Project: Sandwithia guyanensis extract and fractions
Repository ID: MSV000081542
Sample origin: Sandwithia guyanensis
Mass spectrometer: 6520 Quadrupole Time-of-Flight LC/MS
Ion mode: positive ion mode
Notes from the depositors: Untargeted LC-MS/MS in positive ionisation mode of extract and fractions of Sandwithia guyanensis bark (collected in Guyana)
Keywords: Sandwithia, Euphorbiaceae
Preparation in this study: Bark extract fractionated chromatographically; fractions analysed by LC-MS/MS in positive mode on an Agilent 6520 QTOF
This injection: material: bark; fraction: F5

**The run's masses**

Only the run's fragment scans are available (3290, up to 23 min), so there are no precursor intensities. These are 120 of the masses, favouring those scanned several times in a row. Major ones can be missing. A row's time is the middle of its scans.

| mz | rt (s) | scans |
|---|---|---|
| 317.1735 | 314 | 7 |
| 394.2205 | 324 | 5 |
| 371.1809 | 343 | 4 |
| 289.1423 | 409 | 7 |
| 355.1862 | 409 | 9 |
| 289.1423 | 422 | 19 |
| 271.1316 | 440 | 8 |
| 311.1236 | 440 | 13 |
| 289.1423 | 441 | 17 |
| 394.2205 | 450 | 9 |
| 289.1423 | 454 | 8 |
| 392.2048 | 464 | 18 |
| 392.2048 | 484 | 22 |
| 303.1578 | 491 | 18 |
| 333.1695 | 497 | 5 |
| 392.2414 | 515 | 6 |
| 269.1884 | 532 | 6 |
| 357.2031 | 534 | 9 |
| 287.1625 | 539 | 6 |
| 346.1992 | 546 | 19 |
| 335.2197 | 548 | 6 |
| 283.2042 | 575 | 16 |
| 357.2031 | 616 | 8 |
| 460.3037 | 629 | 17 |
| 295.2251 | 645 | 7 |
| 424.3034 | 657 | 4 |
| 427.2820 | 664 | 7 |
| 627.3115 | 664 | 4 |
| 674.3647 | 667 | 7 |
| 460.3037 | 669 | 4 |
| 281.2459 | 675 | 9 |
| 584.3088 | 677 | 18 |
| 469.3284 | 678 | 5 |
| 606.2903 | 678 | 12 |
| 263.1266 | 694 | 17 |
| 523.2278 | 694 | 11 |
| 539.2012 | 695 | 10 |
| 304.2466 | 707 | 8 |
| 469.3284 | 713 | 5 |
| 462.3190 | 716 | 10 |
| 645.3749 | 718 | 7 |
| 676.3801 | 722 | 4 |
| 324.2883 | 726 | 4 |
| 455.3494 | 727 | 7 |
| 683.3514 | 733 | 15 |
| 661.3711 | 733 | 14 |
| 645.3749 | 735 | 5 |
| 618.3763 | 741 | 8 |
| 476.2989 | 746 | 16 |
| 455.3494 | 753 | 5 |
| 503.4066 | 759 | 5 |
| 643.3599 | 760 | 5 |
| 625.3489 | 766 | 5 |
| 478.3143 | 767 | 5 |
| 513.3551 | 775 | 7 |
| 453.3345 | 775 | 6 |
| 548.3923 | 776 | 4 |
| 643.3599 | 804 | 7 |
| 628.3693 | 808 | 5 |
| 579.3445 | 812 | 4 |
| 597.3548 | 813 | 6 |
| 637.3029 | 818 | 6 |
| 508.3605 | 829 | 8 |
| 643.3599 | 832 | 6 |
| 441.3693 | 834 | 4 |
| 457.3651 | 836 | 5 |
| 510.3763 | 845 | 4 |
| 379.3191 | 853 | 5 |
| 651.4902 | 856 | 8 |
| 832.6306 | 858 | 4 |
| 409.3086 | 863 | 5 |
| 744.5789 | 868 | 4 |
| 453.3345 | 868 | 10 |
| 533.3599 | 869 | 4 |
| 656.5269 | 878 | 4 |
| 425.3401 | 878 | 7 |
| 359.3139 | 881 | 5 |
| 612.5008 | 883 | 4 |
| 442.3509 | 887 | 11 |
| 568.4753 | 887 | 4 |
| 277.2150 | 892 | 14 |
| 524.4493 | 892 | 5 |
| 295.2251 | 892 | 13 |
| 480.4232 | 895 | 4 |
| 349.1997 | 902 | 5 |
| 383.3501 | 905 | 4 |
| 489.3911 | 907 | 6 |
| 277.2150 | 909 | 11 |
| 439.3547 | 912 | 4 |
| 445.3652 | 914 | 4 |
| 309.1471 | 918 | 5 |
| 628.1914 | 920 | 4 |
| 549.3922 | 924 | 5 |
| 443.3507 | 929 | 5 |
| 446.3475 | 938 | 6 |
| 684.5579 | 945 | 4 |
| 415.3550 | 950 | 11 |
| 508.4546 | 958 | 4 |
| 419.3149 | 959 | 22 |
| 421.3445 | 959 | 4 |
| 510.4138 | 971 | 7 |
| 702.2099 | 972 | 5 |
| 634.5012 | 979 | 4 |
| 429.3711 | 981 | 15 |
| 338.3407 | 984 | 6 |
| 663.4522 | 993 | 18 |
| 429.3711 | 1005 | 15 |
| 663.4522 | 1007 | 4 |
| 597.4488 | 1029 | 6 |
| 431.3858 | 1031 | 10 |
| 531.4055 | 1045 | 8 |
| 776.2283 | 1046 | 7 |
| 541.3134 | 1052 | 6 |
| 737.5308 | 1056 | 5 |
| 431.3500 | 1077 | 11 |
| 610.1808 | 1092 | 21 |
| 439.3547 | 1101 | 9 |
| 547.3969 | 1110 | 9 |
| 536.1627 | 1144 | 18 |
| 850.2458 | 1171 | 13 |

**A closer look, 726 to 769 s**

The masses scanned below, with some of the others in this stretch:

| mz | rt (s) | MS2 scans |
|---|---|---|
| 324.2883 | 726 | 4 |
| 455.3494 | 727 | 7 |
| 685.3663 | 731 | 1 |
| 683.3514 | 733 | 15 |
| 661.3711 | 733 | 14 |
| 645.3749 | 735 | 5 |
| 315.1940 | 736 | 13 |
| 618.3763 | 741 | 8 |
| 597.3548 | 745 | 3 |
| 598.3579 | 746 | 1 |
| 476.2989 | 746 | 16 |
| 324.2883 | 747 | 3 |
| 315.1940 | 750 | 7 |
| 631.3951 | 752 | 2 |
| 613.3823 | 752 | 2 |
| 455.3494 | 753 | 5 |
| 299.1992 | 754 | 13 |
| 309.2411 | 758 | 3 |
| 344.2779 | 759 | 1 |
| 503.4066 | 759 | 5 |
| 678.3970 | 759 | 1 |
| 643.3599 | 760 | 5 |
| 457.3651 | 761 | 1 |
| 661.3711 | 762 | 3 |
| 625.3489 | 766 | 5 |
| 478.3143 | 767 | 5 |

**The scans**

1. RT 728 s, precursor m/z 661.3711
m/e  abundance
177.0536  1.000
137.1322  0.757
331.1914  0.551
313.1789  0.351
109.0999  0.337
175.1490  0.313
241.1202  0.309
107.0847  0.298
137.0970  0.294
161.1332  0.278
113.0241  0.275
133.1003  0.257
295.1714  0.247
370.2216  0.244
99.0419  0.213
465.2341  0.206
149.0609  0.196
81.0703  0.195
Tentative composition C40H53O8+. This scan alone may not settle the call.

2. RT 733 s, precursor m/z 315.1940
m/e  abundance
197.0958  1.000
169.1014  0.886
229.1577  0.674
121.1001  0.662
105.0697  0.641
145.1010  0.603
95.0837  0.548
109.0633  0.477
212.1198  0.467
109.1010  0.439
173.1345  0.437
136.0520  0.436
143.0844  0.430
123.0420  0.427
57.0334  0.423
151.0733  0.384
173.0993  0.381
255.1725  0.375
Ion formula C20H27O3+; adduct and structure open. (p = 0.99).
Peak assignments:
  57.0334 C3H5O+
  105.0697 C8H9+
  109.1010 C8H13+
  136.0520 C8H8O2+•
  145.1010 C11H13+
  169.1014 C13H13+
  197.0958 C14H13O+
  212.1198 C15H16O+•

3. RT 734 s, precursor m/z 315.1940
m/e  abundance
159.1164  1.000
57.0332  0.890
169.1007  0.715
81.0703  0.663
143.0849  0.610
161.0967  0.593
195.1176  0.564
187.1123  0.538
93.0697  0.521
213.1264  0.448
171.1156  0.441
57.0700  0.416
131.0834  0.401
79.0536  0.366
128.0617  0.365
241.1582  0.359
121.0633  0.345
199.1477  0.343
Ion formula C20H27O3+; adduct and structure open. (p = 0.99).
Peak assignments:
  57.0332 C3H5O+
  57.0700 C4H9+
  79.0536 C6H7+
  81.0703 C6H9+
  93.0697 C7H9+
  128.0617 C10H8+•
  143.0849 C11H11+
  159.1164 C12H15+
  161.0967 C11H13O+
  169.1007 C13H13+
  187.1123 C13H15O+
  195.1176 C15H15+
  199.1477 C15H19+
  241.1582 C17H21O+

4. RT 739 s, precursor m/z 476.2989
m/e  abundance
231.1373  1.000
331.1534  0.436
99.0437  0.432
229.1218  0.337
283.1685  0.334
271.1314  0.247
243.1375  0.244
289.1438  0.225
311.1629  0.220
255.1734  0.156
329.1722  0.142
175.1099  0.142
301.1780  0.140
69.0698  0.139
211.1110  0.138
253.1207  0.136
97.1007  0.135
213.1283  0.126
Ion C27H42NO6+, likely [M+NH4]+ of C27H38O6; structure open. (p = 0.88).
Peak assignments:
  69.0698 C5H9+
  97.1007 C7H13+
  99.0437 C5H7O2+
  211.1110 C15H15O+
  213.1283 C15H17O+
  229.1218 C15H17O2+
  231.1373 C15H19O2+
  243.1375 C16H19O2+
  255.1734 C18H23O+
  283.1685 C19H23O2+
  289.1438 C17H21O4+
  331.1534 C19H23O5+

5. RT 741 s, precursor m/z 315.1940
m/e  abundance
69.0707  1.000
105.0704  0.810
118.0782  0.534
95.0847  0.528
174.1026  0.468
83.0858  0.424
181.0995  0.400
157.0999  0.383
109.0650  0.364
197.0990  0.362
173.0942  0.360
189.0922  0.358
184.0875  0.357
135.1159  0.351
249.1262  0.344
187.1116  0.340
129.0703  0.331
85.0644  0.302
Ion formula C20H27O3+; adduct and structure open. (p = 0.99).
Peak assignments:
  69.0707 C5H9+
  83.0858 C6H11+
  85.0644 C5H9O+
  95.0847 C7H11+
  105.0704 C8H9+
  109.0650 C7H9O+
  118.0782 C9H10+•
  129.0703 C10H9+
  184.0875 C13H12O+•
  187.1116 C13H15O+

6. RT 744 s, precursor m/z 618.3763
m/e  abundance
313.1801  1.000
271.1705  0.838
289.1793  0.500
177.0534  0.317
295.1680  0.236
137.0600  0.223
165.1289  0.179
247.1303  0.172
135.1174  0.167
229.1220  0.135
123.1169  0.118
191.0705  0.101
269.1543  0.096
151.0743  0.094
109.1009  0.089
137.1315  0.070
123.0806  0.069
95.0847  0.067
Tentative composition C38H52NO6+. (p = 0.52).
Peak assignments:
  95.0847 C7H11+
  109.1009 C8H13+
  123.0806 C8H11O+
  123.1169 C9H15+
  135.1174 C10H15+
  137.0600 C8H9O2+
  191.0705 C11H11O3+
  229.1220 C15H17O2+
  269.1543 C18H21O2+
  271.1705 C18H23O2+
  289.1793 C18H25O3+
  295.1680 C20H23O2+
  313.1801 C20H25O3+

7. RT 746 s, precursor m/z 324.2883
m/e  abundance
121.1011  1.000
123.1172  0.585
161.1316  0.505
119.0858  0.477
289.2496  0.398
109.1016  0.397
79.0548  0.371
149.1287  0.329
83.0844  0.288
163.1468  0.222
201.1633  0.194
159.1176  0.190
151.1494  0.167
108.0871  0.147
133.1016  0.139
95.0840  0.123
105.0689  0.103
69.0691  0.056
Ion formula C20H38NO2+; adduct and structure open. (p = 1.00).
Peak assignments:
  69.0691 C5H9+
  79.0548 C6H7+
  109.1016 C8H13+
  119.0858 C9H11+
  123.1172 C9H15+
  133.1016 C10H13+
  159.1176 C12H15+
  161.1316 C12H17+

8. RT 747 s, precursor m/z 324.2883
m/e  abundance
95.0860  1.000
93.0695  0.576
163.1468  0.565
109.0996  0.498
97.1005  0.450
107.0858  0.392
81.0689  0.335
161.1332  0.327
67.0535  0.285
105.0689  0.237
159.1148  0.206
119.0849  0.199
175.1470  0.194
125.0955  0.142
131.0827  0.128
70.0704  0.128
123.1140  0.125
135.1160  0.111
Ion formula C20H38NO2+; adduct and structure open. (p = 1.00).
Peak assignments:
  67.0535 C5H7+
  81.0689 C6H9+
  93.0695 C7H9+
  95.0860 C7H11+
  97.1005 C7H13+
  107.0858 C8H11+
  119.0849 C9H11+
  125.0955 C8H13O+
  135.1160 C10H15+
  161.1332 C12H17+

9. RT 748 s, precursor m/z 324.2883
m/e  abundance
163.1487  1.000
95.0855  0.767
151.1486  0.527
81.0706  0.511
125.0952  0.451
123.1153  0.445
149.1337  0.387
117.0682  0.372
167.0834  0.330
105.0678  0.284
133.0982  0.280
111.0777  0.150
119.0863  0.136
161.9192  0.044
Ion formula C20H38NO2+; adduct and structure open. (p = 0.99).
Peak assignments:
  81.0706 C6H9+
  95.0855 C7H11+
  119.0863 C9H11+
  125.0952 C8H13O+
  151.1486 C11H19+
  163.1487 C12H19+
Candidates for C20H34O2 [M+NH4]+, with the chance of each:
  11% C=C1CCC2C(C)(C)CCCC2(C)C1CCC(C)CC(=O)O
  8% mestanolone m, CC12CCC(O)CC1CCC1C2CCC2(C)C1CCC2(C)O
  4% CCC1(C)CCCC2(C)C3CCC(C)(OC(C)=O)C3CCC12
  3% C=C1CCC2C(C)(C)CCCC2(C)C1CCC(C)COC=O
  74% not listed

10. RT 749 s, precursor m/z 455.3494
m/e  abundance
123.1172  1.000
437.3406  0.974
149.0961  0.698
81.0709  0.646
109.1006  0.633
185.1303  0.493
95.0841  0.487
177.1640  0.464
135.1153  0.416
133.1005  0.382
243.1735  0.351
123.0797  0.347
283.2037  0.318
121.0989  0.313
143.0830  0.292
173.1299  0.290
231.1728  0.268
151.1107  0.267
Ion formula C30H47O3+; adduct and structure open. (p = 1.00).
Peak assignments:
  81.0709 C6H9+
  109.1006 C8H13+
  123.0797 C8H11O+
  123.1172 C9H15+
  133.1005 C10H13+
  149.0961 C10H13O+
  177.1640 C13H21+
  243.1735 C17H23O+
  437.3406 C30H45O2+

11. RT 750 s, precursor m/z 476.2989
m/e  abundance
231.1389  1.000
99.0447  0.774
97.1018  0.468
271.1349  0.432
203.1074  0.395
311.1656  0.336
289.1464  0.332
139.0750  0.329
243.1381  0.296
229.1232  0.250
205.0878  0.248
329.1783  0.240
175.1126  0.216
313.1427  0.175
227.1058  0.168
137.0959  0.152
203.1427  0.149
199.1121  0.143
Ion formula C27H42NO6+; adduct and structure open. (p = 0.91).
Peak assignments:
  97.1018 C7H13+
  99.0447 C5H7O2+
  137.0959 C9H13O+
  139.0750 C8H11O2+
  175.1126 C12H15O+
  199.1121 C14H15O+
  203.1074 C13H15O2+
  203.1427 C14H19O+
  205.0878 C15H11N+•
  227.1058 C15H15O2+
  229.1232 C15H17O2+
  231.1389 C15H19O2+
  243.1381 C16H19O2+

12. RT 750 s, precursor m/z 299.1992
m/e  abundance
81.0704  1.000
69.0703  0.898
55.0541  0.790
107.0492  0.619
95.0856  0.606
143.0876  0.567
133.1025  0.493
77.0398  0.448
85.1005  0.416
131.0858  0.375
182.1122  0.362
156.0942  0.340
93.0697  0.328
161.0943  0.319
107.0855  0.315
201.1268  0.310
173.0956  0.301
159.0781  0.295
Ion formula C20H27O2+; adduct and structure open. (p = 1.00).
Peak assignments:
  55.0541 C4H7+
  69.0703 C5H9+
  81.0704 C6H9+
  85.1005 C6H13+
  93.0697 C7H9+
  95.0856 C7H11+
  107.0492 C7H7O+
  107.0855 C8H11+
  131.0858 C10H11+
  156.0942 C12H12+•
  173.0956 C12H13O+
  201.1268 C14H17O+
Candidates for C20H26O2 [M+H]+, with the chance of each:
  16% Norethindrone, C#CC1(O)CCC2C3CCC4=CC(=O)CCC4C3CCC21C
  5% CC(C)c1cc2c3c(c1)OC(=O)C31CCCC(C)(C)C1CC2
  3% Hedychenone, CC1=CC(=O)C2C(C)(C)CCCC2(C)C1C=Cc1ccoc1
  76% not listed

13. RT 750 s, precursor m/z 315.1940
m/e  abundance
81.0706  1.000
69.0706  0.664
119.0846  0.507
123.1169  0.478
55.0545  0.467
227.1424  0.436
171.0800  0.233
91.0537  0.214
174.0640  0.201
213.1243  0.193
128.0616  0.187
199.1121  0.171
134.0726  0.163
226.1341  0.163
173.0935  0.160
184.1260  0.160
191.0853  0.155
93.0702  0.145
Ion formula C20H27O3+; adduct and structure open. (p = 0.99).
Peak assignments:
  55.0545 C4H7+
  69.0706 C5H9+
  81.0706 C6H9+
  91.0537 C7H7+
  93.0702 C7H9+
  123.1169 C9H15+
  128.0616 C10H8+•
  134.0726 C9H10O+•
  171.0800 C12H11O+
  199.1121 C14H15O+
  227.1424 C16H19O+
Candidates for C20H26O3 [M+H]+, with the chance of each:
  32% 4-Oxoretinoic acid, CC(C=CC1=C(C)C(=O)CCC1(C)C)=CC=CC(C)=CC(=O)O
  5% Jolkinolide A, CC1=C2C(=CC3C4(C)CCCC(C)(C)C4CCC34OC24)OC1=O
  5% CC(C)=CCCC(C)=CC1CC12COC(=O)C1C(C=O)=CCC12
  58% not listed

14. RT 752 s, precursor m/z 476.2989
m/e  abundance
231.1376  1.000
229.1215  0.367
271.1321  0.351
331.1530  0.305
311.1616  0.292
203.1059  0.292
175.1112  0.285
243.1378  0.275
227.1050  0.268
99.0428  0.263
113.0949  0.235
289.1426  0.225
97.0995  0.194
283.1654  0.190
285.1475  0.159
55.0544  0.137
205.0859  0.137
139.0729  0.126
Ion C27H42NO6+, likely [M+NH4]+ of C27H38O6; structure open. (p = 0.87).
Peak assignments:
  55.0544 C4H7+
  175.1112 C12H15O+
  203.1059 C13H15O2+
  205.0859 C12H13O3+
  229.1215 C15H17O2+
  231.1376 C15H19O2+
  243.1378 C16H19O2+
  271.1321 C17H19O3+
  285.1475 C18H21O3+
  289.1426 C17H21O4+
  331.1530 C19H23O5+

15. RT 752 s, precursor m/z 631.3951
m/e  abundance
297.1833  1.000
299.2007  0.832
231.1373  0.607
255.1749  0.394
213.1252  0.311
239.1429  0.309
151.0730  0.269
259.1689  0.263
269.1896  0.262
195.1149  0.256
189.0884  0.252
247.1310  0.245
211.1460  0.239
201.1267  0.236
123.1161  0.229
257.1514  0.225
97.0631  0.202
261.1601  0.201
Unassigned.

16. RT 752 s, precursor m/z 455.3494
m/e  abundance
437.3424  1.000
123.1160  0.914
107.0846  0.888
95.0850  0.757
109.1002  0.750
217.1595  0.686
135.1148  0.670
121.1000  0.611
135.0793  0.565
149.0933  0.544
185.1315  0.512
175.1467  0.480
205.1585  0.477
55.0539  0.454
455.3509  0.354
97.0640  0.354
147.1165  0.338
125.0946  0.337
Ion formula C30H47O3+; adduct and structure open. (p = 1.00).
Peak assignments:
  55.0539 C4H7+
  95.0850 C7H11+
  97.0640 C6H9O+
  107.0846 C8H11+
  109.1002 C8H13+
  123.1160 C9H15+
  147.1165 C11H15+
  205.1585 C14H21O+
  217.1595 C15H21O+
  437.3424 C30H45O2+
  455.3509 precursor

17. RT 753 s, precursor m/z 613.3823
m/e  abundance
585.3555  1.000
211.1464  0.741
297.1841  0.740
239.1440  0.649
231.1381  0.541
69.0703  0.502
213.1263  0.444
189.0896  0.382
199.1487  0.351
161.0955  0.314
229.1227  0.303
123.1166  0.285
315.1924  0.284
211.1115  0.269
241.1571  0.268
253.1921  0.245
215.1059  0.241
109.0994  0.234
Neutral losses: C2H4 to 585.3555. Small ions: 123.1166 C9H15+, 69.0703 C5H9+.

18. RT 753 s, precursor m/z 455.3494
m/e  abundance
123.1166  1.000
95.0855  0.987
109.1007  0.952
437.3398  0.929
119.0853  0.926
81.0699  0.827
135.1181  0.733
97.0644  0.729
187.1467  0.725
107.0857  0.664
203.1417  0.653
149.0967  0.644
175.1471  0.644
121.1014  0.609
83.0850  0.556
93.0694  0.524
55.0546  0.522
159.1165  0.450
Ion formula C30H47O3+; adduct and structure open. (p = 1.00).
Peak assignments:
  55.0546 C4H7+
  81.0699 C6H9+
  83.0850 C6H11+
  93.0694 C7H9+
  95.0855 C7H11+
  97.0644 C6H9O+
  107.0857 C8H11+
  109.1007 C8H13+
  119.0853 C9H11+
  123.1166 C9H15+
  149.0967 C10H13O+
  159.1165 C12H15+
  437.3398 C30H45O2+
Candidates for C30H46O3 [M+H]+, with the chance of each:
  6% lucidal, CC(C=O)=CCCC(C)C1CCC2(C)C3=C(CCC12C)C1(C)CCC(O)C(C)(C)C1CC3=O
  5% CC1(C)CCC2(C)CC(=O)C3(C)C4=C(CCC3(C)C2C1)C1(C)CCC(O)C(C)(C)C1CC4=O
  89% not listed

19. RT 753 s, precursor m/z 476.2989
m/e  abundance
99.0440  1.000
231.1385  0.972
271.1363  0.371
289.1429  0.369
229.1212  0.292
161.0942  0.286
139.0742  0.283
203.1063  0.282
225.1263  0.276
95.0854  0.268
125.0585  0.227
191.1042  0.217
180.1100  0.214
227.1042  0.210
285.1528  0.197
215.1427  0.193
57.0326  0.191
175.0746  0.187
Tentative composition C27H42NO6+. (p = 0.83).
Peak assignments:
  57.0326 C3H5O+
  95.0854 C7H11+
  99.0440 C5H7O2+
  175.0746 C11H11O2+
  203.1063 C13H15O2+
  215.1427 C15H19O+
  231.1385 C15H19O2+
  289.1429 C17H21O4+

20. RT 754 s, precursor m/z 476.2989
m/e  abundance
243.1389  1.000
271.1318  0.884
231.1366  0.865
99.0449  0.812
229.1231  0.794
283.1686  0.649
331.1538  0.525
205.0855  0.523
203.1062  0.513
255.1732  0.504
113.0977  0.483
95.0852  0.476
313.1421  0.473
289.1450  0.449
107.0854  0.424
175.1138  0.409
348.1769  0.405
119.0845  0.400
Tentative composition C27H42NO6+. (p = 0.80).
Peak assignments:
  95.0852 C7H11+
  99.0449 C5H7O2+
  107.0854 C8H11+
  203.1062 C13H15O2+
  205.0855 C12H13O3+
  229.1231 C15H17O2+
  243.1389 C16H19O2+
  271.1318 C17H19O3+
  283.1686 C19H23O2+
  331.1538 C19H23O5+

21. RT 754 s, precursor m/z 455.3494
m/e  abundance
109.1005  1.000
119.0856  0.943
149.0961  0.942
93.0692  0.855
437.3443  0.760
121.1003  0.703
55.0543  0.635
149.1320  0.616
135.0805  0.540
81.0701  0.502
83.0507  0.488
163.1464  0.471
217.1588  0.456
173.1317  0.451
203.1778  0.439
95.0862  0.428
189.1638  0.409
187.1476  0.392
Ion C30H47O3+, likely [M+H]+ of C30H46O3; structure open. (p = 0.83).
Peak assignments:
  55.0543 C4H7+
  81.0701 C6H9+
  93.0692 C7H9+
  95.0862 C7H11+
  109.1005 C8H13+
  119.0856 C9H11+
  135.0805 C9H11O+
  149.0961 C10H13O+
  149.1320 C11H17+
  173.1317 C13H17+
  187.1476 C14H19+
  189.1638 C14H21+
  217.1588 C15H21O+

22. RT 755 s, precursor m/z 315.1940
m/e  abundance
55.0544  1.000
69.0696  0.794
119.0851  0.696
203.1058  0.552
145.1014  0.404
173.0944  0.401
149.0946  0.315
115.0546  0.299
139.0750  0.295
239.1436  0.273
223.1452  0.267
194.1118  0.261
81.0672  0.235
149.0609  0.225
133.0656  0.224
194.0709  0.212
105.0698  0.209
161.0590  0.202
Ion formula C20H27O3+; adduct and structure open. (p = 0.98).
Peak assignments:
  55.0544 C4H7+
  69.0696 C5H9+
  105.0698 C8H9+
  115.0546 C9H7+
  119.0851 C9H11+
  133.0656 C9H9O+
  139.0750 C8H11O2+
  145.1014 C11H13+
  161.0590 C10H9O2+
  203.1058 C13H15O2+
  239.1436 C17H19O+
Candidates for C20H26O3 [M+H]+, with the chance of each:
  20% Jolkinolide A, CC1=C2C(=CC3C4(C)CCCC(C)(C)C4CCC34OC24)OC1=O
  80% not listed

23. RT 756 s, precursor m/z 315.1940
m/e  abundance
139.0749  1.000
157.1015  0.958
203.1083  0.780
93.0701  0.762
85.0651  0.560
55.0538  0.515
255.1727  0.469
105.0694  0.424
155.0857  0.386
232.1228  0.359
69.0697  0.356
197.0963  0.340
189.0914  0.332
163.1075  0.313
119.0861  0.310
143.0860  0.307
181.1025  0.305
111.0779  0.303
Ion formula C20H27O3+; adduct and structure open. (p = 0.96).
Peak assignments:
  55.0538 C4H7+
  69.0697 C5H9+
  85.0651 C5H9O+
  93.0701 C7H9+
  105.0694 C8H9+
  119.0861 C9H11+
  139.0749 C8H11O2+
  143.0860 C11H11+
  155.0857 C12H11+
  157.1015 C12H13+
  189.0914 C12H13O2+
  197.0963 C14H13O+

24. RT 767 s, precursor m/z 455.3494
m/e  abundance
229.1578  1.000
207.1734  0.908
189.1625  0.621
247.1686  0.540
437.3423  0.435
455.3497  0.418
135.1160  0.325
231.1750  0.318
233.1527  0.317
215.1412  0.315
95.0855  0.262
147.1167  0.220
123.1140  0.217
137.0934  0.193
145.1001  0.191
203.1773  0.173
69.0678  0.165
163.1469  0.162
Ion formula C30H47O3+; adduct and structure open. (p = 1.00).
Peak assignments:
  95.0855 C7H11+
  135.1160 C10H15+
  147.1167 C11H15+
  229.1578 C16H21O+
  231.1750 C16H23O+
  233.1527 C15H21O2+
  247.1686 C16H23O2+
  437.3423 C30H45O2+
  455.3497 precursor

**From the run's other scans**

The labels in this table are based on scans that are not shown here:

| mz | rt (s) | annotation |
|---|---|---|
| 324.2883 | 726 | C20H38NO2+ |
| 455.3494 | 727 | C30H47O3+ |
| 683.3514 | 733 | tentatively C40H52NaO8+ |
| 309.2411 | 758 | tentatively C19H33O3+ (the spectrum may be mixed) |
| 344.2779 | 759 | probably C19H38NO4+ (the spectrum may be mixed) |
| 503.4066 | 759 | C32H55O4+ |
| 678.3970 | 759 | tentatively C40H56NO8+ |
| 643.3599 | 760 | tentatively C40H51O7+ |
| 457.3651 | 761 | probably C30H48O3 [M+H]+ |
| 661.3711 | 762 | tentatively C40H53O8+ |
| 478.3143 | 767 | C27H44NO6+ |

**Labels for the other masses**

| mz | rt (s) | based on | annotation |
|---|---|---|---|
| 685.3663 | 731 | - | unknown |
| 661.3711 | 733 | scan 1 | tentatively C40H53O8+ |
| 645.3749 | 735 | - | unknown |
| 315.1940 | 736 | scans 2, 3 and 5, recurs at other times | C20H27O3+ (perhaps background, or a peak's tail) |
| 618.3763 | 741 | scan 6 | tentatively C38H52NO6+ |
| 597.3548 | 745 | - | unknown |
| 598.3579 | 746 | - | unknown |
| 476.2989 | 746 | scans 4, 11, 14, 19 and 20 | probably C27H38O6 [M+NH4]+ |
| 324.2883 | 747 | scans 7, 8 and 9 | C20H38NO2+ |
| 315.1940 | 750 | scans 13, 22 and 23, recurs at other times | C20H27O3+ (perhaps background, or a peak's tail) |
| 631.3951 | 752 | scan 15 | unknown |
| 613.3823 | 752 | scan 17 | unknown |
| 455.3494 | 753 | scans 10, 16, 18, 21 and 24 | probably C30H46O3 [M+H]+ |
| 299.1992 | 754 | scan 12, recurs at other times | C20H27O2+ (perhaps background, or a peak's tail) |
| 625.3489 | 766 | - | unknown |